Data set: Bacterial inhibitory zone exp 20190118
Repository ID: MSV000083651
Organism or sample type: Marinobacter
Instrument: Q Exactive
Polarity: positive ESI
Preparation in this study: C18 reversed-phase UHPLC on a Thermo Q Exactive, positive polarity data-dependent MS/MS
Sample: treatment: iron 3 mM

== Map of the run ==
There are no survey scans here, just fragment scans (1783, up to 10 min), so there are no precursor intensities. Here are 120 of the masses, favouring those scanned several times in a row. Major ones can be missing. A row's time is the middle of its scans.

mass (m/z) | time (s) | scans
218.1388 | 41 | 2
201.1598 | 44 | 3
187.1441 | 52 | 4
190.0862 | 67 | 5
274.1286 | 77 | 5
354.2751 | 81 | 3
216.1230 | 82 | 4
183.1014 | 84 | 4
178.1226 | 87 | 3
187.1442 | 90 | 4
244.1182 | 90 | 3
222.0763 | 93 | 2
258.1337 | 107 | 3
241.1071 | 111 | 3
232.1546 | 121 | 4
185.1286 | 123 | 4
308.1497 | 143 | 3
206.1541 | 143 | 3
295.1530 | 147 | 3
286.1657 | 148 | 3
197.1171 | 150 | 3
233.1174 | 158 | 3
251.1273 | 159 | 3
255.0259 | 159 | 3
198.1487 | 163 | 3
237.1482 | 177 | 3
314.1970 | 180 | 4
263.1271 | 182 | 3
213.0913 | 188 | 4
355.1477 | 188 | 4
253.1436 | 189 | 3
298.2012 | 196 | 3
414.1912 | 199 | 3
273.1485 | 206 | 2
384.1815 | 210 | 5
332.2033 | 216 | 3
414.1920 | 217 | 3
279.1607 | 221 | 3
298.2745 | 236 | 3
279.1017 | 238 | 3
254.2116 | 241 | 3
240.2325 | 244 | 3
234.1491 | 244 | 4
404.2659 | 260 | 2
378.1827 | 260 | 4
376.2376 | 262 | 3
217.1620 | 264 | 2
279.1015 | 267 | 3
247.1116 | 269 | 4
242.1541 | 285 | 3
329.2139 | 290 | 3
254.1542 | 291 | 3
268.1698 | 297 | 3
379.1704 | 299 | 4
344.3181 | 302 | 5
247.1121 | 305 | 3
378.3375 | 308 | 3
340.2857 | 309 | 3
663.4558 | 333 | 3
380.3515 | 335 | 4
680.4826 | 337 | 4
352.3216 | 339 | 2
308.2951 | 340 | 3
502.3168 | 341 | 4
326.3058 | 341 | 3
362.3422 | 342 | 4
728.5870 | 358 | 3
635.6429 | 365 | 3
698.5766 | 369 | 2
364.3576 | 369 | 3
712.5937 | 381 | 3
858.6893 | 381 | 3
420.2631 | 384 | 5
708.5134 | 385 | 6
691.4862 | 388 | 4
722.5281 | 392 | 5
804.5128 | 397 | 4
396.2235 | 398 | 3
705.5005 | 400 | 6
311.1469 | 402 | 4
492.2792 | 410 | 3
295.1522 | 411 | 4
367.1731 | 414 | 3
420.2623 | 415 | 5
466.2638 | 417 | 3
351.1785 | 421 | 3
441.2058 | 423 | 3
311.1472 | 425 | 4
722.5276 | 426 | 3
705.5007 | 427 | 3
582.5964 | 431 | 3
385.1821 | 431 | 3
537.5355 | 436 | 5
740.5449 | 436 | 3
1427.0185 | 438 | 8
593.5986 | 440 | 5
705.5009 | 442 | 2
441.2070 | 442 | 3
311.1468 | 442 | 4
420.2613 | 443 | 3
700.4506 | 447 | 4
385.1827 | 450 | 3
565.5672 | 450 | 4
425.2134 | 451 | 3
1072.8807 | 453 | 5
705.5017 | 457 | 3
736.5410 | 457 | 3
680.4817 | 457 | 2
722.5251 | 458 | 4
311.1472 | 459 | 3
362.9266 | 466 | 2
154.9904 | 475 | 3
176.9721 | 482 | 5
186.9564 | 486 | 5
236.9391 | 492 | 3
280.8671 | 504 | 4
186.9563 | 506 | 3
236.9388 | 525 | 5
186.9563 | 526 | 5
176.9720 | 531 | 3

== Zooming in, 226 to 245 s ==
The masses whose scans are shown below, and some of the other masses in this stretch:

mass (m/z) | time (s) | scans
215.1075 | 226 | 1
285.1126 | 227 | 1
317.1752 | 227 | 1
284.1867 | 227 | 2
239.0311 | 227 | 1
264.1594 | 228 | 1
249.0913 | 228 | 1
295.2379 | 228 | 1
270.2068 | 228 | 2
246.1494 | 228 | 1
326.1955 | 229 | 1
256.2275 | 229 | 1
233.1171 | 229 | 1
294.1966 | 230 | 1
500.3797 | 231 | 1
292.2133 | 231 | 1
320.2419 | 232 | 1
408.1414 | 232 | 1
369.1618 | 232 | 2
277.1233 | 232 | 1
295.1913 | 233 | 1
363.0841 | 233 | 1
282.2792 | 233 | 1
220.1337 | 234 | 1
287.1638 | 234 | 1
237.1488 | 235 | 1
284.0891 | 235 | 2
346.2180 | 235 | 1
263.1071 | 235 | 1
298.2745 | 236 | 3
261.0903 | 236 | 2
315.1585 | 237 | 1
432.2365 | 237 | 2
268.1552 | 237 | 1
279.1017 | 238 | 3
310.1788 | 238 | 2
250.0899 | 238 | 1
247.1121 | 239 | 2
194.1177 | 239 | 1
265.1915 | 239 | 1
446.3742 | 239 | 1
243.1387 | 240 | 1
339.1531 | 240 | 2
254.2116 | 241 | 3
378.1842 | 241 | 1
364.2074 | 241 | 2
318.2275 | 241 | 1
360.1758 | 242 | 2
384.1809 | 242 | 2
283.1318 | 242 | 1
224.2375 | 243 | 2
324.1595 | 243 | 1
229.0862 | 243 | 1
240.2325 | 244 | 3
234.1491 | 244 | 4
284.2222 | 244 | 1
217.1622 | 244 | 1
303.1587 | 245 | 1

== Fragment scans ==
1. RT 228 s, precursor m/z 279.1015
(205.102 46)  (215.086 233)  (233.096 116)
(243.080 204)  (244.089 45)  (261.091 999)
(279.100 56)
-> Ion formula C18H15O3+; adduct and structure open. Confidence 1.00.
Fragment ions:
- 205.102 = C16H13+ loss of C2H2O3
- 215.086 = C17H11+ loss of CH2O2 + H2O
- 233.096 = C17H13O+ loss of CH2O2
- 243.080 = C18H11O+ loss of 2 H2O
- 261.091 = C18H13O2+ loss of H2O
- 279.100 = C18H15O3+ (precursor)

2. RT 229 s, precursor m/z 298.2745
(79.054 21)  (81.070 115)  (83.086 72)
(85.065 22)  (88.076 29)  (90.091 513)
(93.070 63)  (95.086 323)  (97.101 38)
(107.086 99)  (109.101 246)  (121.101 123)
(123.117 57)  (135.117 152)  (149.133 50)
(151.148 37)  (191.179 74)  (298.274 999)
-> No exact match. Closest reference: FA 14:1 amide of valine ([M+H]+ 326.2690), shifted by -27.9949 (-CO). Formula C18H35NO2, [M+H]+. The formula is firmer than the structure.
Fragment ions:
- 79.054 = C6H7+
- 81.070 = C6H9+
- 83.086 = C6H11+
- 85.065 = C5H9O+
- 90.091 = C4H12NO+
- 93.070 = C7H9+
- 95.086 = C7H11+
- 97.101 = C7H13+
- 107.086 = C8H11+
- 109.101 = C8H13+
- 121.101 = C9H13+
- 123.117 = C9H15+
- 135.117 = C10H15+
- 149.133 = C11H17+
- 298.274 = C18H36NO2+ (precursor)

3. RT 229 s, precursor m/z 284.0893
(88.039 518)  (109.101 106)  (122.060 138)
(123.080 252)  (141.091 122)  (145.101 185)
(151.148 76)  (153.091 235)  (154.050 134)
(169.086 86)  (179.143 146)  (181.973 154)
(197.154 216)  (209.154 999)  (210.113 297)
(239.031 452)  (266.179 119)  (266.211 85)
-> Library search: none. Formula: undetermined. Neutral losses: C2H7N to 239.031. Low-mass fragments fit 145.101 C11H13+, 109.101 C8H13+, 88.039 C3H6NO2+.

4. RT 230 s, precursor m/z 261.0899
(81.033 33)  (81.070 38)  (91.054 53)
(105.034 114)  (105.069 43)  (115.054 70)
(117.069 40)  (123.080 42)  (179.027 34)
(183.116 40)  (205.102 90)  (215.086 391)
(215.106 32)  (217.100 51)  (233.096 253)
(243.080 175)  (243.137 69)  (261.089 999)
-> Best ion formula, uncertain: C18H13O2+. Confidence 0.63.
Fragment ions:
- 81.033 = C5H5O+
- 91.054 = C7H7+
- 105.034 = C7H5O+
- 115.054 = C9H7+
- 205.102 = C16H13+ loss of C2O2
- 215.086 = C17H11+ loss of CH2O2
- 217.100 = C17H13+ loss of CO2
- 233.096 = C17H13O+ loss of CO
- 243.080 = C18H11O+ loss of H2O
- 261.089 = C18H13O2+ (precursor)

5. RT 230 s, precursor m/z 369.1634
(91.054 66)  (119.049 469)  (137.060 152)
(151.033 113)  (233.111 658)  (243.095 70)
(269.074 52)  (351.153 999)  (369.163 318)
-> Likely formula C21H24N2O2S ([M+H]+, ion C21H25N2O2S+). Confidence 0.88.
Fragment ions:
- 91.054 = C7H7+
- 119.049 = C8H7O+
- 137.060 = C8H9O2+
- 151.033 = C7H7N2S+
- 233.111 = C13H17N2S+
- 243.095 = C14H15N2S+
- 269.074 = C15H13N2OS+
- 351.153 = C21H23N2OS+ loss of H2O
- 369.163 = C21H25N2O2S+ (precursor)

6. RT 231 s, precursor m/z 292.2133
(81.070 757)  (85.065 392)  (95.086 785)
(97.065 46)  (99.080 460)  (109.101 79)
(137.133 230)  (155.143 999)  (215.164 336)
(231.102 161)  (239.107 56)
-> Likely formula C14H26O5 ([M+NH4]+, ion C14H30NO5+). Confidence 0.90.
Fragment ions:
- 81.070 = C6H9+
- 85.065 = C5H9O+
- 95.086 = C7H11+
- 97.065 = C6H9O+
- 99.080 = C6H11O+
- 109.101 = C8H13+
- 137.133 = C10H17+
- 155.143 = C10H19O+
- 215.164 = C12H23O3+ loss of C2H7NO2

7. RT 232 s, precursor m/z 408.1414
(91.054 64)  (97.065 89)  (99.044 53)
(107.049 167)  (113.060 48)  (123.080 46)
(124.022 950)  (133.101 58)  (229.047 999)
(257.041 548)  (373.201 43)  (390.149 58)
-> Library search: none. Candidate ion formulas, none certain: C21H21F3NO4+ 0.30; C19H26N3O3S2+ 0.10. Low-mass fragments fit 133.101 C10H13+, 91.054 C7H7+.

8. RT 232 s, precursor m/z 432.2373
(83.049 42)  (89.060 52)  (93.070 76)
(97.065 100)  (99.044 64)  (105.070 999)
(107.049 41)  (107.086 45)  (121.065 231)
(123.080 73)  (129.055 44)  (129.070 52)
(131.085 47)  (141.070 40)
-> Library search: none. Candidate ion formulas, none certain: C24H34NO6+ 0.39. Low-mass fragments fit 129.070 C10H9+, 105.070 C8H9+, 93.070 C7H9+, 89.060 C4H9O2+.

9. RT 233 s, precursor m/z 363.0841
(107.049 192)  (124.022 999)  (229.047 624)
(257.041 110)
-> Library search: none. Candidate ion formulas, none certain: C17H19N2O3S2+ 0.26.

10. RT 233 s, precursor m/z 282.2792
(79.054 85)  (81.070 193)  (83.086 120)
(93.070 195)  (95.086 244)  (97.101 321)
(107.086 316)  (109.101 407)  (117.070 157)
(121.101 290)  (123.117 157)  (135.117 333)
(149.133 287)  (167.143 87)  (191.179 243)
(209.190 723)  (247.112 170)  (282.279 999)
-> Ion formula C18H36NO+; adduct and structure open. Confidence 0.98.
Fragment ions:
- 79.054 = C6H7+
- 81.070 = C6H9+
- 83.086 = C6H11+
- 93.070 = C7H9+
- 95.086 = C7H11+
- 97.101 = C7H13+
- 107.086 = C8H11+
- 109.101 = C8H13+
- 121.101 = C9H13+
- 123.117 = C9H15+
- 135.117 = C10H15+
- 149.133 = C11H17+
- 167.143 = C11H19O+
- 209.190 = C14H25O+ loss of C4H11N
- 282.279 = C18H36NO+ (precursor)

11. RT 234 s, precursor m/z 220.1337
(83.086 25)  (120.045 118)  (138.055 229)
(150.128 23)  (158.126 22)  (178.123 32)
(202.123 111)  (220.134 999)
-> Likely formula C13H17NO2 ([M+H]+, ion C13H18NO2+). Confidence 0.95.
Fragment ions:
- 83.086 = C6H11+
- 120.045 = C7H6NO+
- 138.055 = C7H8NO2+ loss of C6H10
- 150.128 = C10H16N+ loss of C3H2O2
- 178.123 = C11H16NO+ loss of C2H2O
- 202.123 = C13H16NO+ loss of H2O
- 220.134 = C13H18NO2+ (precursor)

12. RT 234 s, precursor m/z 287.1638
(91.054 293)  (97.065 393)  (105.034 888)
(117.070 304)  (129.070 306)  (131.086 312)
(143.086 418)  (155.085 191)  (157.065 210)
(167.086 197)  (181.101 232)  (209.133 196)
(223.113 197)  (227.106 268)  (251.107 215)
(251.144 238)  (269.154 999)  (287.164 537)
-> Ion formula C18H23O3+; adduct and structure open. Confidence 0.98.
Fragment ions:
- 91.054 = C7H7+
- 97.065 = C6H9O+
- 105.034 = C7H5O+
- 117.070 = C9H9+
- 129.070 = C10H9+
- 131.086 = C10H11+
- 143.086 = C11H11+
- 155.085 = C12H11+
- 157.065 = C11H9O+
- 167.086 = C13H11+
- 181.101 = C14H13+
- 209.133 = C16H17+ loss of C2H6O3
- 223.113 = C16H15O+
- 227.106 = C15H15O2+ loss of C3H8O
- 251.144 = C18H19O+ loss of 2 H2O
- 269.154 = C18H21O2+ loss of H2O
- 287.164 = C18H23O3+ (precursor)

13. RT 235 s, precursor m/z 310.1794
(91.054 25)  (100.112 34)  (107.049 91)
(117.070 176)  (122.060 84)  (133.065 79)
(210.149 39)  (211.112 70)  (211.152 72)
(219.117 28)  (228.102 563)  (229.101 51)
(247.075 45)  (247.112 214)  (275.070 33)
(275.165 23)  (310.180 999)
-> Best ion formula, uncertain: C20H24NO2+. Confidence 0.79.
Fragment ions:
- 91.054 = C7H7+
- 100.112 = C6H14N+
- 107.049 = C7H7O+
- 117.070 = C9H9+
- 122.060 = C7H8NO+
- 133.065 = C9H9O+
- 210.149 = C12H20NO2+
- 211.112 = C15H15O+ loss of C5H9NO
- 219.117 = C17H15+ loss of C3H9NO2
- 228.102 = C14H14NO2+ loss of C6H10
- 229.101 = C18H13+
- 247.112 = C18H15O+
- 310.180 = C20H24NO2+ (precursor)

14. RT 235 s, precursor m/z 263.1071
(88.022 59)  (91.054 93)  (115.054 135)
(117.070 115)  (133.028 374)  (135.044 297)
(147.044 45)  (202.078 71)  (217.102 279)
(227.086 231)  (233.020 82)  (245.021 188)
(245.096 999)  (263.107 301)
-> Likely formula C18H14O2 ([M+H]+, ion C18H15O2+). Confidence 0.84.
Fragment ions:
- 91.054 = C7H7+
- 115.054 = C9H7+
- 117.070 = C9H9+
- 133.028 = C8H5O2+
- 135.044 = C8H7O2+
- 147.044 = C9H7O2+
- 217.102 = C17H13+ loss of CH2O2
- 227.086 = C18H11+ loss of 2 H2O
- 245.096 = C18H13O+ loss of H2O
- 263.107 = C18H15O2+ (precursor)

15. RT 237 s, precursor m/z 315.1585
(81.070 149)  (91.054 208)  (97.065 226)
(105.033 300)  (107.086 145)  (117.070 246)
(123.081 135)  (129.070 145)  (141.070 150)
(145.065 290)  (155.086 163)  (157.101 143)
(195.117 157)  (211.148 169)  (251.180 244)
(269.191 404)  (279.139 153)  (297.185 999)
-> Likely formula C19H22O4 ([M+H]+, ion C19H23O4+). Confidence 0.77.
Fragment ions:
- 81.070 = C6H9+
- 91.054 = C7H7+
- 97.065 = C6H9O+
- 105.033 = C7H5O+
- 107.086 = C8H11+
- 117.070 = C9H9+
- 129.070 = C10H9+
- 141.070 = C11H9+
- 145.065 = C10H9O+
- 155.086 = C12H11+
- 157.101 = C12H13+
- 195.117 = C15H15+
- 211.148 = C16H19+
- 279.139 = C19H19O2+ loss of 2 H2O

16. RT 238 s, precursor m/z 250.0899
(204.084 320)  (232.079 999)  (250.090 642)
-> Likely formula C13H15NO2S ([M+H]+, ion C13H16NO2S+). Confidence 0.99. Likely class: Benzothiazoles.
Fragment ions:
- 204.084 = C12H14NS+ loss of CH2O2
- 232.079 = C13H14NOS+ loss of H2O
- 250.090 = C13H16NO2S+ (precursor)
Chance of each structure for C13H15NO2S [M+H]+:
- 0.19 6-(1,3-benzothiazol-2-yl)hexanoic acid, O=C(O)CCCCCc1nc2ccccc2s1 (in silico)
- 0.81 not listed

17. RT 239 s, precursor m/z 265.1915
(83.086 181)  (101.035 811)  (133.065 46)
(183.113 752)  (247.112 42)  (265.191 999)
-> Ion formula C15H25N2O2+; adduct and structure open. Confidence 0.97.
Fragment ions:
- 83.086 = C6H11+
- 101.035 = C3H5N2O2+
- 133.065 = C9H9O+
- 183.113 = C9H15N2O2+ loss of C6H10
- 265.191 = C15H25N2O2+ (precursor)

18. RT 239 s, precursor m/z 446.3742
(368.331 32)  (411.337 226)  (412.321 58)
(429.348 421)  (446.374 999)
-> Ion formula C27H48N3O2+; adduct and structure open. Confidence 0.99.
Fragment ions:
- 368.331 = C26H42N+ loss of CH6N2O2
- 411.337 = C27H43N2O+ loss of H2O + NH3
- 429.348 = C27H45N2O2+ loss of NH3
- 446.374 = C27H48N3O2+ (precursor)

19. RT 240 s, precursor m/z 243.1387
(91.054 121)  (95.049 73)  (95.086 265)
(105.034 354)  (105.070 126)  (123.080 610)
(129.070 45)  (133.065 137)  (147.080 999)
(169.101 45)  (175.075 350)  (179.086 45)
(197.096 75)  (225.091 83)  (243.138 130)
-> Ion formula C16H19O2+; adduct and structure open. Confidence 0.91.
Fragment ions:
- 91.054 = C7H7+
- 95.049 = C6H7O+
- 95.086 = C7H11+
- 105.034 = C7H5O+
- 105.070 = C8H9+
- 129.070 = C10H9+
- 133.065 = C9H9O+
- 147.080 = C10H11O+ loss of C6H8O
- 169.101 = C13H13+ loss of C3H6O2
- 175.075 = C11H11O2+ loss of C5H8
- 179.086 = C14H11+
- 197.096 = C14H13O+ loss of C2H6O
- 243.138 = C16H19O2+ (precursor)

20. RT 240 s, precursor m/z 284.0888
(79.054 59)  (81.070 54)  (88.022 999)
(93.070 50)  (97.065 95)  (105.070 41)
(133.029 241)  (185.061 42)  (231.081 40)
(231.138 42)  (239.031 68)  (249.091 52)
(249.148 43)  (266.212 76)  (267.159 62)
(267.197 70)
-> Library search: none. Formula: undetermined. Low-mass fragments fit 93.070 C7H9+, 81.070 C6H9+, 79.054 C6H7+.

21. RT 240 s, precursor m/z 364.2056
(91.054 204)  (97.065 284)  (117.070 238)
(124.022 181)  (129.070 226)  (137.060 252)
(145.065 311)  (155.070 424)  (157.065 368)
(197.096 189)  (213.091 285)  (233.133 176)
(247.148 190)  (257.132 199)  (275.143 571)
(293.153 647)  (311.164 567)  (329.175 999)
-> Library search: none. Formula: undetermined. Low-mass fragments fit 129.070 C10H9+, 117.070 C9H9+, 91.054 C7H7+.

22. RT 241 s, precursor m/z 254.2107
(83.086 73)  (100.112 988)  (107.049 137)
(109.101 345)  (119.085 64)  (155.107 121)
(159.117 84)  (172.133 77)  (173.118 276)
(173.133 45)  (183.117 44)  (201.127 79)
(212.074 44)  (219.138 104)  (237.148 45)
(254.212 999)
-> Ion formula C15H28NO2+; adduct and structure open. Confidence 0.99.
Fragment ions:
- 83.086 = C6H11+
- 100.112 = C6H14N+
- 107.049 = C7H7O+
- 109.101 = C8H13+
- 119.085 = C9H11+
- 155.107 = C9H15O2+ loss of C6H13N
- 159.117 = C12H15+
- 172.133 = C9H18NO2+ loss of C6H10
- 173.133 = C13H17+
- 254.212 = C15H28NO2+ (precursor)

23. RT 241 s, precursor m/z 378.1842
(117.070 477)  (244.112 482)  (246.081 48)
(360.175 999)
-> Best ion formula, uncertain: C27H24NO+. Another ion of the same compound would help confirm this. Confidence 0.56.
Fragment ions:
- 117.070 = C9H9+
- 244.112 = C18H14N+
- 360.175 = C27H22N+ loss of H2O

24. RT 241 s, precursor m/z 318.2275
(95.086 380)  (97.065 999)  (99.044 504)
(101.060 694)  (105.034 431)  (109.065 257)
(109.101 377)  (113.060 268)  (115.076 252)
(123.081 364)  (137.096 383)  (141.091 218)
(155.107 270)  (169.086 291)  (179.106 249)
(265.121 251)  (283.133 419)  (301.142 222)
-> Best ion formula, uncertain: C16H32NO5+. This spectrum alone may not be enough to confirm it. Confidence 0.66.
Fragment ions:
- 95.086 = C7H11+
- 97.065 = C6H9O+
- 99.044 = C5H7O2+
- 101.060 = C5H9O2+
- 105.034 = C7H5O+
- 109.065 = C7H9O+
- 109.101 = C8H13+
- 113.060 = C6H9O2+
- 115.076 = C6H11O2+
- 137.096 = C9H13O+
- 141.091 = C8H13O2+
- 155.107 = C9H15O2+
- 169.086 = C9H13O3+

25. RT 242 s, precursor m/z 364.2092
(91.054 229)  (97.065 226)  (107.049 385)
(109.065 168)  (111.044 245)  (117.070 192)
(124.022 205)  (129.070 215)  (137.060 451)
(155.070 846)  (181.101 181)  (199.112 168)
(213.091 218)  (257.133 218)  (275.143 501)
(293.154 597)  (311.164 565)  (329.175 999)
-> Best ion formula, uncertain: C20H30NO5+. This scan alone may not settle the call. Confidence 0.61.
Fragment ions:
- 91.054 = C7H7+
- 97.065 = C6H9O+
- 107.049 = C7H7O+
- 109.065 = C7H9O+
- 111.044 = C6H7O2+
- 117.070 = C9H9+
- 129.070 = C10H9+
- 137.060 = C8H9O2+
- 155.070 = C8H11O3+
- 181.101 = C14H13+
- 199.112 = C14H15O+
- 275.143 = C20H19O+
- 293.154 = C20H21O2+
- 311.164 = C20H23O3+ loss of 2 H2O + NH3
- 329.175 = C20H25O4+ loss of H2O + NH3

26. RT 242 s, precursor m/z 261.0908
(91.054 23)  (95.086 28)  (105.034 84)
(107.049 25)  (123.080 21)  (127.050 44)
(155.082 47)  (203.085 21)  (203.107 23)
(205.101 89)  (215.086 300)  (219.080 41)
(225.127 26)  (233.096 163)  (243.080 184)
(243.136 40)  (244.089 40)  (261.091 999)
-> Best ion formula, uncertain: C18H13O2+. Confidence 0.63.
Fragment ions:
- 91.054 = C7H7+
- 105.034 = C7H5O+
- 107.049 = C7H7O+
- 203.085 = C16H11+ loss of C2H2O2
- 205.101 = C16H13+ loss of C2O2
- 215.086 = C17H11+ loss of CH2O2
- 219.080 = C16H11O+ loss of C2H2O
- 233.096 = C17H13O+ loss of CO
- 243.080 = C18H11O+ loss of H2O
- 244.089 = C18H12O+•
- 261.091 = C18H13O2+ (precursor)

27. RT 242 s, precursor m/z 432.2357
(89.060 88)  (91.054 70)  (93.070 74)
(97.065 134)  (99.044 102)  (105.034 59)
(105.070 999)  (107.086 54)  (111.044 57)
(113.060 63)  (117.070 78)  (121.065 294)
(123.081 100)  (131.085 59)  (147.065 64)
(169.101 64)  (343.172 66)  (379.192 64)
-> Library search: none. Candidate ion formulas, none certain: C24H34NO6+ 0.17. Low-mass fragments fit 169.101 C13H13+, 131.085 C10H11+, 117.070 C9H9+, 107.086 C8H11+, 105.070 C8H9+, 93.070 C7H9+, 91.054 C7H7+, 89.060 C4H9O2+.

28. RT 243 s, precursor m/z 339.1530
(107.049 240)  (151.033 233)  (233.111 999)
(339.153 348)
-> Likely formula C20H22N2OS ([M+H]+, ion C20H23N2OS+). Confidence 0.99.
Fragment ions:
- 107.049 = C7H7O+
- 151.033 = C7H7N2S+
- 233.111 = C13H17N2S+
- 339.153 = C20H23N2OS+ (precursor)

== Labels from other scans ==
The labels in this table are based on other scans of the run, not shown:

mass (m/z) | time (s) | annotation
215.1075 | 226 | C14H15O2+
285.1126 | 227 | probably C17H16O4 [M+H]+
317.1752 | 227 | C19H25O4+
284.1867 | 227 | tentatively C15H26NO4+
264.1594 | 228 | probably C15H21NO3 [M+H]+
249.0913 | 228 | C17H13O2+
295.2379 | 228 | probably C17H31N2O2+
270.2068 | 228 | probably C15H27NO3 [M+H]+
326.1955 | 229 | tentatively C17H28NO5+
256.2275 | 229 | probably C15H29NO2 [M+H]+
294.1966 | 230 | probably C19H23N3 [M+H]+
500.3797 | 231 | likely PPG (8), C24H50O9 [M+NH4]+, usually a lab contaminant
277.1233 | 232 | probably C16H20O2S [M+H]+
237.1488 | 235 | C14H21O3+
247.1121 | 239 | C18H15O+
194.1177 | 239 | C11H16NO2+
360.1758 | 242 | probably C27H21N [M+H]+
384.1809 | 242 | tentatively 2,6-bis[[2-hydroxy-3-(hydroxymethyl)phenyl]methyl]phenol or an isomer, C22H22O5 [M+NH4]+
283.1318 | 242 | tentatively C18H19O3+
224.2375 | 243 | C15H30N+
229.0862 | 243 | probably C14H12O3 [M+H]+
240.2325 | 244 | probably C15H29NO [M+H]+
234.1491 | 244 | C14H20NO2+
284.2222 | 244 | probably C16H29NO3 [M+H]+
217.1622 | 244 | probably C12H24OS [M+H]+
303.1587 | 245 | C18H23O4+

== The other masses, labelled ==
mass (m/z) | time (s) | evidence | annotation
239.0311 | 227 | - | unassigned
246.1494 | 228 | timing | probably [M+H-H2O]+ of the molecule that gives 264.1594 (C15H21NO3)
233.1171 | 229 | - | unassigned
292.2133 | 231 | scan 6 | probably C14H26O5 [M+NH4]+
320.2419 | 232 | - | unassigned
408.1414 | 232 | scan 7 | unassigned
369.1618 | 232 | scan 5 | probably C21H24N2O2S [M+H]+
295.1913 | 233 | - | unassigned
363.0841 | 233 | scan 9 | unassigned
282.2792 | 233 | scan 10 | C18H36NO+
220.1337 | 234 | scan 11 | probably C13H17NO2 [M+H]+
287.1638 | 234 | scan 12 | C18H23O3+
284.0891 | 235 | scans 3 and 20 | unassigned
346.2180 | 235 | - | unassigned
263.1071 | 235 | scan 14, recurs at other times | probably C18H14O2 [M+H]+ (perhaps background, or a peak's tail)
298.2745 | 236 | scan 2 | probably C18H35NO2 [M+H]+
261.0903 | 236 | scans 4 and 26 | tentatively C18H13O2+
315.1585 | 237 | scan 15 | probably C19H22O4 [M+H]+
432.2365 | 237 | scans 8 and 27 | unassigned
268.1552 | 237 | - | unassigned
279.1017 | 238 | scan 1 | C18H15O3+
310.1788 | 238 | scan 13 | tentatively C20H24NO2+
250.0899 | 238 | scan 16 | probably C13H15NO2S [M+H]+
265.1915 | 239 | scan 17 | C15H25N2O2+
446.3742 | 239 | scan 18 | C27H48N3O2+
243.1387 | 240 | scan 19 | C16H19O2+
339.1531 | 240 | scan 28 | probably C20H22N2OS [M+H]+
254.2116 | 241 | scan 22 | C15H28NO2+
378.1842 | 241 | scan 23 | tentatively C27H24NO+
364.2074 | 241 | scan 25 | tentatively C20H30NO5+
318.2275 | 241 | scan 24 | tentatively C16H32NO5+
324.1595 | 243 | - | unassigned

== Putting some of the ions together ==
- At 228 s, 2 masses probably come from one molecule, C15H21NO3: 264.1594 [M+H]+ and 246.1494 [M+H-H2O]+.